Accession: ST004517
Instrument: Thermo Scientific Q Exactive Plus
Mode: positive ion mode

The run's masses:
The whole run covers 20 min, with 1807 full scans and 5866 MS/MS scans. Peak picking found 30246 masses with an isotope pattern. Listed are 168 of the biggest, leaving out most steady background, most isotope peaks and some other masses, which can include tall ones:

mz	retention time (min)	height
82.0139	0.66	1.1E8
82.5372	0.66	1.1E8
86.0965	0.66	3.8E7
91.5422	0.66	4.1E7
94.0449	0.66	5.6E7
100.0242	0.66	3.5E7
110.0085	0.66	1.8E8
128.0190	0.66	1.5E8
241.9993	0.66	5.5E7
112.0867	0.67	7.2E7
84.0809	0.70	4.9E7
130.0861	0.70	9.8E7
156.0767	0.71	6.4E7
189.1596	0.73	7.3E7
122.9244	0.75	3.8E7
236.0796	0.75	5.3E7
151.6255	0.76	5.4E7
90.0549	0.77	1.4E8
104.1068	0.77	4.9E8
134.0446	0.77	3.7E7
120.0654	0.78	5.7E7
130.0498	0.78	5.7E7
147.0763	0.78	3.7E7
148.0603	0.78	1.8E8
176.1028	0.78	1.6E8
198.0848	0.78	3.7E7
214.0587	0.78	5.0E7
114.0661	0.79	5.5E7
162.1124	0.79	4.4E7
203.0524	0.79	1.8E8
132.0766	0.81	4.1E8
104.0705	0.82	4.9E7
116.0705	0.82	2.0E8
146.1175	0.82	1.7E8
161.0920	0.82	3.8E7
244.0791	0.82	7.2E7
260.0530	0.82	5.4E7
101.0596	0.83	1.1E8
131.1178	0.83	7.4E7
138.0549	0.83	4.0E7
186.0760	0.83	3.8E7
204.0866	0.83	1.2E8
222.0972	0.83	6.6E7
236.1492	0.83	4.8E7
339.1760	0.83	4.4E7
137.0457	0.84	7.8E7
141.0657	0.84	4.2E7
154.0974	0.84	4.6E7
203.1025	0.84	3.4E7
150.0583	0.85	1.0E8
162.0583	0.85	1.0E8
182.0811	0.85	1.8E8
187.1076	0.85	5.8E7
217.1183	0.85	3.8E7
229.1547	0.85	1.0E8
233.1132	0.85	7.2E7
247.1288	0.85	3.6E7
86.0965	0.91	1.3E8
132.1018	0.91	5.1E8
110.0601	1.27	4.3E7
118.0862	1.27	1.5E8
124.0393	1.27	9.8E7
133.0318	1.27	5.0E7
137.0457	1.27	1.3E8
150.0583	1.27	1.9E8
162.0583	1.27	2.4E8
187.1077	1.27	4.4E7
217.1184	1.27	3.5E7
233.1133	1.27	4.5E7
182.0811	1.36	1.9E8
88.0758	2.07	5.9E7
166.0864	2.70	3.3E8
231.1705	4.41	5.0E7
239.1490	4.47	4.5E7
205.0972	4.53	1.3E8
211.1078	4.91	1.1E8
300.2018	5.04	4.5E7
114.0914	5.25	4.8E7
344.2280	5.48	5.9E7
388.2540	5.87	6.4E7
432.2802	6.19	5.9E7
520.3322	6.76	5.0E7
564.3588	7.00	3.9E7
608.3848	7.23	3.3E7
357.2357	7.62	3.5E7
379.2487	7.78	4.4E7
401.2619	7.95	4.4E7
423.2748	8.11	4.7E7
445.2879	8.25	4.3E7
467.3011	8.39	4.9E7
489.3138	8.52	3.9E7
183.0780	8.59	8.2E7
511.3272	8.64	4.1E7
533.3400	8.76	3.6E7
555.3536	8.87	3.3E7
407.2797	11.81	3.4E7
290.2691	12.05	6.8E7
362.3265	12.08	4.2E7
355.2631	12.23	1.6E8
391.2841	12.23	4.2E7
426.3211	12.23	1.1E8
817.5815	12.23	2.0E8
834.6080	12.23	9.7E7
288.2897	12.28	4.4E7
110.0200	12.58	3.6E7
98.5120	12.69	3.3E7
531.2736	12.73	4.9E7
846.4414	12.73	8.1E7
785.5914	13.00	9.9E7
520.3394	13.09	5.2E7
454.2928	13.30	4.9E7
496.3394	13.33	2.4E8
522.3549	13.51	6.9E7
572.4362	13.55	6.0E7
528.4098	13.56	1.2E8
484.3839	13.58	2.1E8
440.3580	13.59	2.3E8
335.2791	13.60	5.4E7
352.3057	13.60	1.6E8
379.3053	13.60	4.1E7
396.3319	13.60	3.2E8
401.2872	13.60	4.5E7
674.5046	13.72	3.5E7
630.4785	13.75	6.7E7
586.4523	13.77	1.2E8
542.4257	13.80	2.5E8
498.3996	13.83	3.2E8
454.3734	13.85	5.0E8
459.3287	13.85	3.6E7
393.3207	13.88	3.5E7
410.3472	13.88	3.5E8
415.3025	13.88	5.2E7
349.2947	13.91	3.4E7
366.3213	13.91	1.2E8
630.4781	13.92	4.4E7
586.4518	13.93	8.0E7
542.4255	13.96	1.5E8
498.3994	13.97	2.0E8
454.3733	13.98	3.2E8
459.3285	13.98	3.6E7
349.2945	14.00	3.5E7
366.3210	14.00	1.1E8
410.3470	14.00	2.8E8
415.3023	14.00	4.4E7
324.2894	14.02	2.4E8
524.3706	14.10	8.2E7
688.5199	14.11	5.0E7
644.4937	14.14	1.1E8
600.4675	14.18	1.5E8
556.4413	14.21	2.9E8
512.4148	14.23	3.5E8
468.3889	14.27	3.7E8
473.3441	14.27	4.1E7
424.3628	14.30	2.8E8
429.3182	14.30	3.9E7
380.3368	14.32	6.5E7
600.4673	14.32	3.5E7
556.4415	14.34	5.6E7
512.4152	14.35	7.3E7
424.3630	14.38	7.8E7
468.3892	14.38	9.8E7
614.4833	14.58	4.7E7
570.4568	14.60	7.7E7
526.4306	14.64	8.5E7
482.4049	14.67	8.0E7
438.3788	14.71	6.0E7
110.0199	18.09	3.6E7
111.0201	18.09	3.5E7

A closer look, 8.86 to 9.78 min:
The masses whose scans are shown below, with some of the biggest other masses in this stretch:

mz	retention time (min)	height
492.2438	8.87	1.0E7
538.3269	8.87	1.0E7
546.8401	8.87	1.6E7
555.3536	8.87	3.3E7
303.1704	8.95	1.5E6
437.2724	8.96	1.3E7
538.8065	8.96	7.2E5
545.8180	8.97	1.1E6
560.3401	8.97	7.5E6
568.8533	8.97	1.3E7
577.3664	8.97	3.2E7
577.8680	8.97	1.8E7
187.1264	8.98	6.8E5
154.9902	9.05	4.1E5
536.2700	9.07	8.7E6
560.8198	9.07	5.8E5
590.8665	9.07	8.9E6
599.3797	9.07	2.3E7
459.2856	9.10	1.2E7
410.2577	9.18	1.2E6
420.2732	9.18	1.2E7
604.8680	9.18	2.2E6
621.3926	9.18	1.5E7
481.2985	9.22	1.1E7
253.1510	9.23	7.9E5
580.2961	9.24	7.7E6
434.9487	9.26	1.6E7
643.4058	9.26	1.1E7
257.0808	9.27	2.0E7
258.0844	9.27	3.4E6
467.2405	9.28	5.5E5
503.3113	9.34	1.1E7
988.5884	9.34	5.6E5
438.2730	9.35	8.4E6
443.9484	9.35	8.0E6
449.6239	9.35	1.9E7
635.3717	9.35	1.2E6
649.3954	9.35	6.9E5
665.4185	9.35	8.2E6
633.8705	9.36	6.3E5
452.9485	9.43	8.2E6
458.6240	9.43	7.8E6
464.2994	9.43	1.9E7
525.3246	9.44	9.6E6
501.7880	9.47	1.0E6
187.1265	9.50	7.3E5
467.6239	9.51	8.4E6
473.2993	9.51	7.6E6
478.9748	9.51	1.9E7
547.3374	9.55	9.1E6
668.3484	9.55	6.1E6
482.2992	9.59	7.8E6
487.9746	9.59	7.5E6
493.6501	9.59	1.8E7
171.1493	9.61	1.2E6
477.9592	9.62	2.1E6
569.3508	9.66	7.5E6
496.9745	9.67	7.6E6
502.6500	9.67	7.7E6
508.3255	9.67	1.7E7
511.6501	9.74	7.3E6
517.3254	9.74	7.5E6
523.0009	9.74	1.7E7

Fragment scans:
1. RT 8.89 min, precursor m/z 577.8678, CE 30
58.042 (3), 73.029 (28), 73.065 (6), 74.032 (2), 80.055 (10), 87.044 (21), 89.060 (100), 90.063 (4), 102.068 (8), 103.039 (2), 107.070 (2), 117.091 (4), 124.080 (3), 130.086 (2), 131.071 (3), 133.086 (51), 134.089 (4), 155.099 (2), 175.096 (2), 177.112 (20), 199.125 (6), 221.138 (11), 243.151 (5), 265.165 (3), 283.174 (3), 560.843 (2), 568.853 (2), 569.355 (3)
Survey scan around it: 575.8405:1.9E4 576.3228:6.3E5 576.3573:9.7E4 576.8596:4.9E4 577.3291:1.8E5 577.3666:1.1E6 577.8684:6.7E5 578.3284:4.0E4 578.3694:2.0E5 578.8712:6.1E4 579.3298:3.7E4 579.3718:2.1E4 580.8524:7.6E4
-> Fragments with one fitting formula: 89.060 C4H9O2+, 87.044 C4H7O2+, 73.065 C4H9O+, 73.029 C3H5O2+. Commonly read as 89.060 (polyethylene glycol unit), though other structures fit. The spectrum may be mixed.

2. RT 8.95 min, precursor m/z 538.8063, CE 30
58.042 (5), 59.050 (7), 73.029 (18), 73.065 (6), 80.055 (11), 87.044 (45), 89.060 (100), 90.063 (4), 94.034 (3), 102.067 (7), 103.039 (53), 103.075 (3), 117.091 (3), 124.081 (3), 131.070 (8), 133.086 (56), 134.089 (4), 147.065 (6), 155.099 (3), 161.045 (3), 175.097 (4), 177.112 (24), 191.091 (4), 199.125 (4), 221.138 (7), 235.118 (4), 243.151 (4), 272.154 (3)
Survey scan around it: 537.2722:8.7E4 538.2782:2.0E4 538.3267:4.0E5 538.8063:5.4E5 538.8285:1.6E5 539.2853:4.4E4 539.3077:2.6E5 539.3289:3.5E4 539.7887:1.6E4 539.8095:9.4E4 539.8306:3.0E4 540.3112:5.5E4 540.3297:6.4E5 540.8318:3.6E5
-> Fragments with one fitting formula: 147.065 C6H11O4+, 131.070 C6H11O3+, 103.039 C4H7O3+, 89.060 C4H9O2+, 87.044 C4H7O2+, 73.065 C4H9O+, 73.029 C3H5O2+. Commonly read as 89.060 (polyethylene glycol unit), though other structures fit. The spectrum may be mixed.

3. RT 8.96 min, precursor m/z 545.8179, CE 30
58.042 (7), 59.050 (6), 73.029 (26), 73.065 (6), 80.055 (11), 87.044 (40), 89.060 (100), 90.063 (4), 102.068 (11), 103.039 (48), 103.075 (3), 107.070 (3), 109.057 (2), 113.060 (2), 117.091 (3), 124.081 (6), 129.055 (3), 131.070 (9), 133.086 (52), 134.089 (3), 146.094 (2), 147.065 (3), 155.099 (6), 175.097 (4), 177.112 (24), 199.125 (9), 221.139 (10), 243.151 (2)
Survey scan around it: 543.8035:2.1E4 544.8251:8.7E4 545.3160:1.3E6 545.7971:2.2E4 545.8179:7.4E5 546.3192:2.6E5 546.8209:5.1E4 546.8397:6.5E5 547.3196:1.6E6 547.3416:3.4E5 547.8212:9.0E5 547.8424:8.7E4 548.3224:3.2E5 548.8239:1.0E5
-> Fragments with one fitting formula: 131.070 C6H11O3+, 103.039 C4H7O3+, 89.060 C4H9O2+, 87.044 C4H7O2+, 73.065 C4H9O+, 73.029 C3H5O2+, 59.050 C3H7O+. Commonly read as 89.060 (polyethylene glycol unit), though other structures fit. The spectrum may be mixed.

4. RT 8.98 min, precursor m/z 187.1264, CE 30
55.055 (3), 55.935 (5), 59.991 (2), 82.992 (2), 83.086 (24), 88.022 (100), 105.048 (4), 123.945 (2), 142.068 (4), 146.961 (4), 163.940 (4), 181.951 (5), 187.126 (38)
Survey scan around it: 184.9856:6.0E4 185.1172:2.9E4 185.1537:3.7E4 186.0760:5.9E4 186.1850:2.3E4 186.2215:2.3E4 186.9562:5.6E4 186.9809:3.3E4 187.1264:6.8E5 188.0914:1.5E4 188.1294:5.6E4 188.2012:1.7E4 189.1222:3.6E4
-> Tentatively 3-cyclohexyl-1,1-dimethylthiourea, CN(C)C(=S)NC1CCCCC1 or a related isomer (C9H18N2S, [M+H]+). (p = 0.52).
Peak assignments: m/z 83.086 C6H11+ | m/z 88.022 C3H6NS+ | m/z 105.048 C3H9N2S+ | m/z 187.126 precursor
Ranked candidates for C9H18N2S [M+H]+: 0.47 3-cyclohexyl-1,1-dimethylthiourea, CN(C)C(=S)NC1CCCCC1 | 0.53 other

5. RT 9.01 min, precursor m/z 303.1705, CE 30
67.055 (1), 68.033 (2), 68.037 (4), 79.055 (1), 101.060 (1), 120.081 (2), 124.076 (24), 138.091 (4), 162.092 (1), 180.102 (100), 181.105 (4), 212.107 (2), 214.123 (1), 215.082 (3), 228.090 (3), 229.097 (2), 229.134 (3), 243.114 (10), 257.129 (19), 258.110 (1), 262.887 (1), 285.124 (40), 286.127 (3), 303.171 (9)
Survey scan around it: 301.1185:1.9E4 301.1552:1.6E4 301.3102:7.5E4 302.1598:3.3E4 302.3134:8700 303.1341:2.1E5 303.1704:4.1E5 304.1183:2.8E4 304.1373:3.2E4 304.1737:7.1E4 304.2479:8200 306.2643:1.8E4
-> Best ion formula, uncertain: C17H23N2O3+. (p = 0.75).
Peak assignments: m/z 124.076 C7H10NO+ | m/z 138.091 C8H12NO+ | m/z 180.102 C10H14NO2+ | m/z 243.114 C14H15N2O2+ | m/z 257.129 C15H17N2O2+ | m/z 303.171 precursor

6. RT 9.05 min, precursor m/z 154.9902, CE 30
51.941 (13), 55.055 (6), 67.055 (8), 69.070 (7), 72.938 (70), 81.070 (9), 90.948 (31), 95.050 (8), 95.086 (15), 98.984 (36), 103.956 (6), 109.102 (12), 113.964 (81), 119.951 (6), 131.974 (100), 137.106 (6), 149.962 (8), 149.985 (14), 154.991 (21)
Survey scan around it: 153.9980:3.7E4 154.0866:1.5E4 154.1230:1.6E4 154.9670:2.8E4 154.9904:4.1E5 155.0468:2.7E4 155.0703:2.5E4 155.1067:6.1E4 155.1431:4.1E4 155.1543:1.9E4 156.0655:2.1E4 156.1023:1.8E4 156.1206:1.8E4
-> Likely inorganic or metal-containing ion. (p = 0.80)

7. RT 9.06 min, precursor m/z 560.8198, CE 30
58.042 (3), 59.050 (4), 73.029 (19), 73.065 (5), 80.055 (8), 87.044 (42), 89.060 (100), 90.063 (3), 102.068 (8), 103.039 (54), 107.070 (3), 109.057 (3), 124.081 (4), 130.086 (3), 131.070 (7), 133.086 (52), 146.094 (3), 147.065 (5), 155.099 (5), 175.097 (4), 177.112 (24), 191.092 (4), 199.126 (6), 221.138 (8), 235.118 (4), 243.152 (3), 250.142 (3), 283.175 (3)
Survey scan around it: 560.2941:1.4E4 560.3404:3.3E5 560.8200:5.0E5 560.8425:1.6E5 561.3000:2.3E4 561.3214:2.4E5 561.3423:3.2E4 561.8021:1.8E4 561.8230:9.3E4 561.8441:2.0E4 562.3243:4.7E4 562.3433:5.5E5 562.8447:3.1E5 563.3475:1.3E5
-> Fragments with one fitting formula: 147.065 C6H11O4+, 131.070 C6H11O3+, 103.039 C4H7O3+, 89.060 C4H9O2+, 87.044 C4H7O2+, 73.065 C4H9O+, 73.029 C3H5O2+. Commonly read as 89.060 (polyethylene glycol unit), though other structures fit. The spectrum may be mixed.

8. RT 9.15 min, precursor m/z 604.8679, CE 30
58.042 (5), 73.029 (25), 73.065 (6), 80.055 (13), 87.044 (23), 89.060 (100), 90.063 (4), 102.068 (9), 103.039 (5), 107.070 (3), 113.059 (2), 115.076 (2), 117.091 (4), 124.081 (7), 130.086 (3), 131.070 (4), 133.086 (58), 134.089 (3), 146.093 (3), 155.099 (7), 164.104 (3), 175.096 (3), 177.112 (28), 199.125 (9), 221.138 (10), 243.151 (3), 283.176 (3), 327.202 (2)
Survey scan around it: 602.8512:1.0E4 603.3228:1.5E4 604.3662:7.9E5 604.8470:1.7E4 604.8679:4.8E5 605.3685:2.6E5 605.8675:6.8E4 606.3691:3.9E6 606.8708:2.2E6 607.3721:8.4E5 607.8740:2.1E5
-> Fragments with one fitting formula: 89.060 C4H9O2+, 87.044 C4H7O2+, 73.065 C4H9O+, 73.029 C3H5O2+. Commonly read as 89.060 (polyethylene glycol unit), though other structures fit. The spectrum may be mixed.

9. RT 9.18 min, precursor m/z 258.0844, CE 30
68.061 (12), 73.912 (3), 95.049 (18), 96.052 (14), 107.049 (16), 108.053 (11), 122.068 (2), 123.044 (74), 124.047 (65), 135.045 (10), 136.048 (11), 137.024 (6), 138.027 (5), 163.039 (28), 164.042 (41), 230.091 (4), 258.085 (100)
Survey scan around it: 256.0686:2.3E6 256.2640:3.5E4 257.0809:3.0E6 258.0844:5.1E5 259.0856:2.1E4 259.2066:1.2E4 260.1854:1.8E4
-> The ion is C15H13O4+. The selected precursor is its M+1 isotope peak.

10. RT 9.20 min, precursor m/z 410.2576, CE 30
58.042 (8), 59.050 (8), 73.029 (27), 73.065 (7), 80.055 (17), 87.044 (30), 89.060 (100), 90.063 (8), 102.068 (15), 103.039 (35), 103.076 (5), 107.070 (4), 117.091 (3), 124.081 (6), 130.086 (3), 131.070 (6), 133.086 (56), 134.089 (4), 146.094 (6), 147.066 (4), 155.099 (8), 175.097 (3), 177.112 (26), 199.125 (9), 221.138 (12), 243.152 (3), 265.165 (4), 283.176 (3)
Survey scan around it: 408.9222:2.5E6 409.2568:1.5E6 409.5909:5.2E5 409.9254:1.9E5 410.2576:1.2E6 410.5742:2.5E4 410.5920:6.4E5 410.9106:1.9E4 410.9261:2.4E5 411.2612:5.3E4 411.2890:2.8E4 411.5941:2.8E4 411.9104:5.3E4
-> Ranked ion formulas (unconfirmed): C19H40NO6S+ 0.21. Fragments with one fitting formula: 131.070 C6H11O3+, 103.076 C5H11O2+, 103.039 C4H7O3+, 89.060 C4H9O2+, 87.044 C4H7O2+, 73.065 C4H9O+, 73.029 C3H5O2+, 59.050 C3H7O+. Commonly read as 89.060 (polyethylene glycol unit), though other structures fit. The spectrum may be mixed.

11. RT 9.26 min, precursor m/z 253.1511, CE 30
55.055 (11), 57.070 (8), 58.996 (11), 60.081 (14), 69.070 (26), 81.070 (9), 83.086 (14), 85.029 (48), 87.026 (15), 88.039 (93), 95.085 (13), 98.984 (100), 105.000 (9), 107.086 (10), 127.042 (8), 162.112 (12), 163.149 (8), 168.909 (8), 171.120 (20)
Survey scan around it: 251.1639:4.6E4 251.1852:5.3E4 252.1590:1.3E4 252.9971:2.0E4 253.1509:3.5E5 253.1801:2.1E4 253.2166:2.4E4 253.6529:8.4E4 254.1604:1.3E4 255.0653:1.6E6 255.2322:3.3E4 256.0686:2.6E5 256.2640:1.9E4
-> Fragments with one fitting formula: 162.112 C7H16NO3+, 95.085 C7H11+, 88.039 C3H6NO2+, 85.029 C4H5O2+, 83.086 C6H11+, 81.070 C6H9+, 69.070 C5H9+, 60.081 C3H10N+, 57.070 C4H9+. Commonly read as 85.029 (the acylcarnitine marker), though other structures fit.

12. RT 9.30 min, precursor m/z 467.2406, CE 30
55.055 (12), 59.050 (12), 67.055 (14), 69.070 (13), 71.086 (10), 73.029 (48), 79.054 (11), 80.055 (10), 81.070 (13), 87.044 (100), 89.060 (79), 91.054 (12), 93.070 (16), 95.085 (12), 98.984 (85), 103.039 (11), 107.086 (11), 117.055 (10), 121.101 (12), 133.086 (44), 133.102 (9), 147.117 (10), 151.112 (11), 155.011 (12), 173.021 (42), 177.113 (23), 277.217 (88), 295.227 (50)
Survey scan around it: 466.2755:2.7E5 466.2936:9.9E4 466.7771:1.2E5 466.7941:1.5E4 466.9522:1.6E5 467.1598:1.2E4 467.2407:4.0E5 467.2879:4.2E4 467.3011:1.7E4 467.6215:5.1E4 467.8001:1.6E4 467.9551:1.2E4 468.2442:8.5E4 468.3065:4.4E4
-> Ranked ion formulas (unconfirmed): C21H40O9P+ 0.77; C26H36NaO6+ 0.16. The first would be C21H39O9P as [M+H]+. Under C21H40O9P+: peaks explained: 295.227 C18H31O3+, 277.217 C18H29O2+, 177.113 C8H17O4+, 173.021 C3H10O6P+, 155.011 C3H8O5P+, 151.112 C10H15O+, 147.117 C11H15+, 121.101 C9H13+, 117.055 C5H9O3+, 107.086 C8H11+, 103.039 C4H7O3+, 98.984 H4O4P+, 95.085 C7H11+, 93.070 C7H9+, 91.054 C7H7+, 89.060 C4H9O2+, 87.044 C4H7O2+, 81.070 C6H9+, 79.054 C6H7+, 73.029 C3H5O2+, 71.086 C5H11+, 69.070 C5H9+, 67.055 C5H7+, 59.050 C3H7O+, 55.055 C4H7+. The spectrum may be mixed.

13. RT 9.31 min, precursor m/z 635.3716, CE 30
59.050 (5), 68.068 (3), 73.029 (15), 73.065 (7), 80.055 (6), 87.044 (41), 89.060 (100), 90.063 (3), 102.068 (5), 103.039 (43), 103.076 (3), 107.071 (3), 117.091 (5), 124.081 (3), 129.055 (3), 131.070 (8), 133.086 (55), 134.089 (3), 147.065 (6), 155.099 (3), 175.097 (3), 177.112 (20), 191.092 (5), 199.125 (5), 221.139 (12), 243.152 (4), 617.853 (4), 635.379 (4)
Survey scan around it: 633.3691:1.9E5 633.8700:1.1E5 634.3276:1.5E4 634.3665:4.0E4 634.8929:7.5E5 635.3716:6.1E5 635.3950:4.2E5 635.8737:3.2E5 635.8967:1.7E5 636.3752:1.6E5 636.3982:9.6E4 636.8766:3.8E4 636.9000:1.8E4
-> Ranked ion formulas (unconfirmed): C35H56O8P+ 0.49. Fragments with one fitting formula: 147.065 C6H11O4+, 131.070 C6H11O3+, 103.039 C4H7O3+, 89.060 C4H9O2+, 87.044 C4H7O2+, 73.065 C4H9O+, 73.029 C3H5O2+. Commonly read as 89.060 (polyethylene glycol unit), though other structures fit. The spectrum may be mixed.

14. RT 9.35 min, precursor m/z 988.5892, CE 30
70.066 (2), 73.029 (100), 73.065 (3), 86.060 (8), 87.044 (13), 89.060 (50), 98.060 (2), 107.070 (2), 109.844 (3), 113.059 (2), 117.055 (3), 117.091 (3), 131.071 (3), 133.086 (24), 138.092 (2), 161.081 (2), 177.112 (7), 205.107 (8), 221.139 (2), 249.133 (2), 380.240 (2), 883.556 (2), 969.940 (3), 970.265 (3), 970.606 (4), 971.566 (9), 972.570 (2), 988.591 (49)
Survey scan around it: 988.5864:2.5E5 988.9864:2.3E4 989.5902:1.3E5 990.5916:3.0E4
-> Fragments with one fitting formula: 89.060 C4H9O2+, 87.044 C4H7O2+, 86.060 C4H8NO+, 73.029 C3H5O2+. Commonly read as 89.060 (polyethylene glycol unit), though other structures fit.

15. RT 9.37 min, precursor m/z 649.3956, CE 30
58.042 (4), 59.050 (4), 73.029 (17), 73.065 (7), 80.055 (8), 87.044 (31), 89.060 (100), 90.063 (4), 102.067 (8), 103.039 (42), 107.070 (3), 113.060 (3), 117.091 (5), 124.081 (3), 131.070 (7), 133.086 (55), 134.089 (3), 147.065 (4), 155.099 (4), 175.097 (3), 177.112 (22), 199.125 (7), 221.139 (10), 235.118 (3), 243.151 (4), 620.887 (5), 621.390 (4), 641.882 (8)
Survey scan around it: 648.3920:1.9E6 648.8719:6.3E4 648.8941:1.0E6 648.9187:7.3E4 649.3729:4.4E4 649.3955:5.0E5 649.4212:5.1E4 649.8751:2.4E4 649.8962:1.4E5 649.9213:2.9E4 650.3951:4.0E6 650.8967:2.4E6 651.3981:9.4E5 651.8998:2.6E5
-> Fragments with one fitting formula: 131.070 C6H11O3+, 103.039 C4H7O3+, 89.060 C4H9O2+, 87.044 C4H7O2+, 73.065 C4H9O+, 73.029 C3H5O2+. Commonly read as 89.060 (polyethylene glycol unit), though other structures fit. The spectrum may be mixed.

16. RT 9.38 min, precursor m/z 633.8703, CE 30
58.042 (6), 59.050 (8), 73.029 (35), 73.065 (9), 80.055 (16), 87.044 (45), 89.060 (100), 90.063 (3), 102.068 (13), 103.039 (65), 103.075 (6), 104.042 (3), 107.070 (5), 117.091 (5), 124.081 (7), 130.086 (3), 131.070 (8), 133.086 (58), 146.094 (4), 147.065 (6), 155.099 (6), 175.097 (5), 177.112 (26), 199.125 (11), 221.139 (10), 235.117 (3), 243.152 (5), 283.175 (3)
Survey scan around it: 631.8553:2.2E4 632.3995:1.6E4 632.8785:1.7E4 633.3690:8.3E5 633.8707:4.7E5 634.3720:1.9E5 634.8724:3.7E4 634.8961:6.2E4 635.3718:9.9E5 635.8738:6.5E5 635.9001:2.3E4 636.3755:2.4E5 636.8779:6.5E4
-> Fragments with one fitting formula: 147.065 C6H11O4+, 131.070 C6H11O3+, 103.075 C5H11O2+, 103.039 C4H7O3+, 89.060 C4H9O2+, 87.044 C4H7O2+, 73.065 C4H9O+, 73.029 C3H5O2+, 59.050 C3H7O+. Commonly read as 89.060 (polyethylene glycol unit), though other structures fit. The spectrum may be mixed.

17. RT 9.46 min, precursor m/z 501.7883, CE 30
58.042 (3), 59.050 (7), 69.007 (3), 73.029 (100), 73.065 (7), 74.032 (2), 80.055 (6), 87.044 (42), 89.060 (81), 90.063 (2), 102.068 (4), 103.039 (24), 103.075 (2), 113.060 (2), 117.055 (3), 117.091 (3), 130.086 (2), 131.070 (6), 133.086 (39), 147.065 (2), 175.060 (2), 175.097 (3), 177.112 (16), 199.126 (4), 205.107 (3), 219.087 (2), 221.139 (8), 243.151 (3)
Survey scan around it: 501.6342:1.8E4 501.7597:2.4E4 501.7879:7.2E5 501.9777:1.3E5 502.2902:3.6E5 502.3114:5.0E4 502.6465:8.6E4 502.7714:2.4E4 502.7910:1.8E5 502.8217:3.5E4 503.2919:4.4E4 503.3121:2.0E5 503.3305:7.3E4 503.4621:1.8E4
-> Fragments with one fitting formula: 131.070 C6H11O3+, 103.039 C4H7O3+, 89.060 C4H9O2+, 87.044 C4H7O2+, 73.065 C4H9O+, 73.029 C3H5O2+. Commonly read as 89.060 (polyethylene glycol unit), though other structures fit.

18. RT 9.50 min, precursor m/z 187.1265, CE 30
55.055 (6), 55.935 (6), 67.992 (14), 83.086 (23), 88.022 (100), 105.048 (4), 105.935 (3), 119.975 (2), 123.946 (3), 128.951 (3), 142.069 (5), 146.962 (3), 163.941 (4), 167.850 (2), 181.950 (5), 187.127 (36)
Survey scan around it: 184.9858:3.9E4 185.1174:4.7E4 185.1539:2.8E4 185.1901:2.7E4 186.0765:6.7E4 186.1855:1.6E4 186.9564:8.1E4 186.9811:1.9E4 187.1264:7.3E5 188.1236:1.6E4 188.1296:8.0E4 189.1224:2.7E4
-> Tentatively 3-cyclohexyl-1,1-dimethylthiourea, CN(C)C(=S)NC1CCCCC1 or a related isomer (C9H18N2S, [M+H]+). (p = 0.52).
Peak assignments: m/z 55.055 C4H7+ | m/z 83.086 C6H11+ | m/z 88.022 C3H6NS+ | m/z 105.048 C3H9N2S+ | m/z 142.069 C7H12NS+ | m/z 187.127 precursor
Ranked candidates for C9H18N2S [M+H]+: 0.47 3-cyclohexyl-1,1-dimethylthiourea, CN(C)C(=S)NC1CCCCC1 | 0.53 other

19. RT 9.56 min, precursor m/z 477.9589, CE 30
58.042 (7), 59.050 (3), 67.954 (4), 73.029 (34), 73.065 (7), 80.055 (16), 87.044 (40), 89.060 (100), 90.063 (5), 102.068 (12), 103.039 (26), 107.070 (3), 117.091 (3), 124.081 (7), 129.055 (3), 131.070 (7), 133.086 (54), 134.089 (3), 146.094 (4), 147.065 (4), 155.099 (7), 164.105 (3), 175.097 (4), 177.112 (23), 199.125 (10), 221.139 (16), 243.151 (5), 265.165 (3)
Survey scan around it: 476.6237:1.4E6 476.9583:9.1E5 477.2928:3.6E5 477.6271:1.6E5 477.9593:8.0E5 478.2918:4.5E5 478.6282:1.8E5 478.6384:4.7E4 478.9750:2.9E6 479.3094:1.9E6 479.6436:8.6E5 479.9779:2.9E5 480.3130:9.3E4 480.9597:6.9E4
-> Fragments with one fitting formula: 131.070 C6H11O3+, 103.039 C4H7O3+, 89.060 C4H9O2+, 87.044 C4H7O2+, 73.065 C4H9O+, 73.029 C3H5O2+. Commonly read as 89.060 (polyethylene glycol unit), though other structures fit. The spectrum may be mixed.

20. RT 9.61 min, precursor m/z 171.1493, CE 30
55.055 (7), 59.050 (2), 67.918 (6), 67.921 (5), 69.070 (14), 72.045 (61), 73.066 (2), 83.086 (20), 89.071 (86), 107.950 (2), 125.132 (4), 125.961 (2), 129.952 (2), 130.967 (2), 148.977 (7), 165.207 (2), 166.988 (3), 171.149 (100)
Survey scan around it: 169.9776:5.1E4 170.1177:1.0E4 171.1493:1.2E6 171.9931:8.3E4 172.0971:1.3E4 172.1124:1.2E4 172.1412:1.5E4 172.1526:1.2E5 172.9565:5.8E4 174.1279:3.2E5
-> C9H19N2O+; most likely C9H18N2O as [M+H]+. No structure assigned. (p = 0.88).
Peak assignments: m/z 55.055 C4H7+ | m/z 69.070 C5H9+ | m/z 72.045 C3H6NO+ | m/z 83.086 C6H11+ | m/z 89.071 C3H9N2O+ | m/z 171.149 precursor
Ranked candidates for C9H18N2O [M+H]+: 0.27 3-Cyclohexyl-1,1-dimethylurea, CN(C)C(=O)NC1CCCCC1 | 0.73 other

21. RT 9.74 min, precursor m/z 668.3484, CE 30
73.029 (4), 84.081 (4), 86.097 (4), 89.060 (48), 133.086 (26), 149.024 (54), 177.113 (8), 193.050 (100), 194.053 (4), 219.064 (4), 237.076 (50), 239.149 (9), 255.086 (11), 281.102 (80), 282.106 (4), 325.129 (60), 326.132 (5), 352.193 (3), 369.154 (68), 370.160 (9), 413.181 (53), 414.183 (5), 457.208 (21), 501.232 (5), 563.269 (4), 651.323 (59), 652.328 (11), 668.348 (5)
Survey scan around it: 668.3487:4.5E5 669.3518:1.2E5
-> Best ion formula, uncertain: C30H54NO15+. (p = 0.60).
Peak assignments: m/z 73.029 C3H5O2+ | m/z 89.060 C4H9O2+ | m/z 149.024 C8H5O3+ | m/z 177.113 C8H17O4+ | m/z 193.050 C10H9O4+ | m/z 237.076 C12H13O5+ | m/z 239.149 C10H23O6+ | m/z 255.086 C12H15O6+ | m/z 281.102 C14H17O6+ | m/z 325.129 C16H21O7+ | m/z 651.323 C30H51O15+ | m/z 668.348 precursor

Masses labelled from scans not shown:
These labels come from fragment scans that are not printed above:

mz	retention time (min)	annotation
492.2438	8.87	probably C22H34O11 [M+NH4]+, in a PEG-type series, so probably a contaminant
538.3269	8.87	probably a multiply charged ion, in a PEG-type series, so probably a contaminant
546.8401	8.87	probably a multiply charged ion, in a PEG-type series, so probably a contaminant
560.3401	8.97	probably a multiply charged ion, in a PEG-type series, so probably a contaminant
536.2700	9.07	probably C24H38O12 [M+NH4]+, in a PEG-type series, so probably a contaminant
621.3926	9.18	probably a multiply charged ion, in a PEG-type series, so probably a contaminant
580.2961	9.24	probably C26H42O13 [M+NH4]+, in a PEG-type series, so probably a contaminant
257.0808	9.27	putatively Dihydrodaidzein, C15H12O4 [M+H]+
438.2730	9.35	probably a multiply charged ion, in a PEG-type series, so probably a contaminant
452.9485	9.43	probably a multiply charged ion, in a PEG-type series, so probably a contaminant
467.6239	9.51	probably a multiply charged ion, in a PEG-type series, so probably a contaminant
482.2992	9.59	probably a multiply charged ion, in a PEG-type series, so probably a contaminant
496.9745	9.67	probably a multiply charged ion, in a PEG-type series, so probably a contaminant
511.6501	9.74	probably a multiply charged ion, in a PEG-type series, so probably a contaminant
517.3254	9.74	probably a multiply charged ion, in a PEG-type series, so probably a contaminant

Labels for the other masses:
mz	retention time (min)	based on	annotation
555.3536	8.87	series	likely an ethoxylated polymer, in a series 44.026 Da apart in neutral mass
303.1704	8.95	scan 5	tentatively C17H23N2O3+
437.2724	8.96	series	likely an ethoxylated polymer, in a series 44.026 Da apart in neutral mass
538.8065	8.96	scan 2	unknown
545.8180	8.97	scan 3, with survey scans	probably an isotope peak of 545.3163
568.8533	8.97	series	likely an ethoxylated polymer, in a series 44.026 Da apart in neutral mass
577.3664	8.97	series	likely an ethoxylated polymer, in a series 44.026 Da apart in neutral mass
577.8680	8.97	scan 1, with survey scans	probably an isotope peak of 577.3664
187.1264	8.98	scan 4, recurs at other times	tentatively 3-cyclohexyl-1,1-dimethylthiourea or an isomer, C9H18N2S [M+H]+ (perhaps background, or a peak's tail)
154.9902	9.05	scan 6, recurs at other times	probably an inorganic or metal-containing ion (perhaps background, or a peak's tail)
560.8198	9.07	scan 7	unknown
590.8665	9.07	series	likely an ethoxylated polymer, in a series 44.026 Da apart in neutral mass
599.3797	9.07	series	likely an ethoxylated polymer, in a series 44.026 Da apart in neutral mass
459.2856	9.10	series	likely an ethoxylated polymer, in a series 44.026 Da apart in neutral mass
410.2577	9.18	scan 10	unknown
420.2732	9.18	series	likely an ethoxylated polymer, in a series 44.026 Da apart in neutral mass
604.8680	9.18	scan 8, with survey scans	probably an isotope peak of 604.3662
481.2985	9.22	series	likely an ethoxylated polymer, in a series 44.026 Da apart in neutral mass
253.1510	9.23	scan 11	unknown
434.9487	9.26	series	likely an ethoxylated polymer, in a series 44.026 Da apart in neutral mass
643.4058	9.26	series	likely an ethoxylated polymer, in a series 44.026 Da apart in neutral mass
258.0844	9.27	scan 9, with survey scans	probably an isotope peak of 257.0808
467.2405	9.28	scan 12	unknown
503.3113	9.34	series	likely an ethoxylated polymer, in a series 44.026 Da apart in neutral mass
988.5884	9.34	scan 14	unknown
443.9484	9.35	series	likely an ethoxylated polymer, in a series 44.026 Da apart in neutral mass
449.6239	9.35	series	likely an ethoxylated polymer, in a series 44.026 Da apart in neutral mass
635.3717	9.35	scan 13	unknown
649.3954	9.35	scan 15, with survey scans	probably an isotope peak of 648.3921
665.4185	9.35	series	likely an ethoxylated polymer, in a series 44.026 Da apart in neutral mass
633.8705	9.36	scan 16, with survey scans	probably an isotope peak of 633.3688
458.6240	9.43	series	likely an ethoxylated polymer, in a series 44.026 Da apart in neutral mass
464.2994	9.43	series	likely an ethoxylated polymer, in a series 44.026 Da apart in neutral mass
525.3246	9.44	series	likely an ethoxylated polymer, in a series 44.026 Da apart in neutral mass
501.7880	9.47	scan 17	unknown
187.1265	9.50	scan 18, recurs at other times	tentatively 3-cyclohexyl-1,1-dimethylthiourea or an isomer, C9H18N2S [M+H]+ (perhaps background, or a peak's tail)
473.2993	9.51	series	likely an ethoxylated polymer, in a series 44.026 Da apart in neutral mass
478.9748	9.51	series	likely an ethoxylated polymer, in a series 44.026 Da apart in neutral mass
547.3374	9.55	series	likely an ethoxylated polymer, in a series 44.026 Da apart in neutral mass
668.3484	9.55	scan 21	tentatively C30H54NO15+, in a PEG-type series, so probably a contaminant
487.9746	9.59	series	likely an ethoxylated polymer, in a series 44.026 Da apart in neutral mass
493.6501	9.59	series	likely an ethoxylated polymer, in a series 44.026 Da apart in neutral mass
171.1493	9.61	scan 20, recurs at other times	probably C9H18N2O [M+H]+ (perhaps background, or a peak's tail)
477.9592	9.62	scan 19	unknown
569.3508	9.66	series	likely an ethoxylated polymer, in a series 44.026 Da apart in neutral mass
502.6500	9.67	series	likely an ethoxylated polymer, in a series 44.026 Da apart in neutral mass
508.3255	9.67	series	likely an ethoxylated polymer, in a series 44.026 Da apart in neutral mass
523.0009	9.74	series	likely an ethoxylated polymer, in a series 44.026 Da apart in neutral mass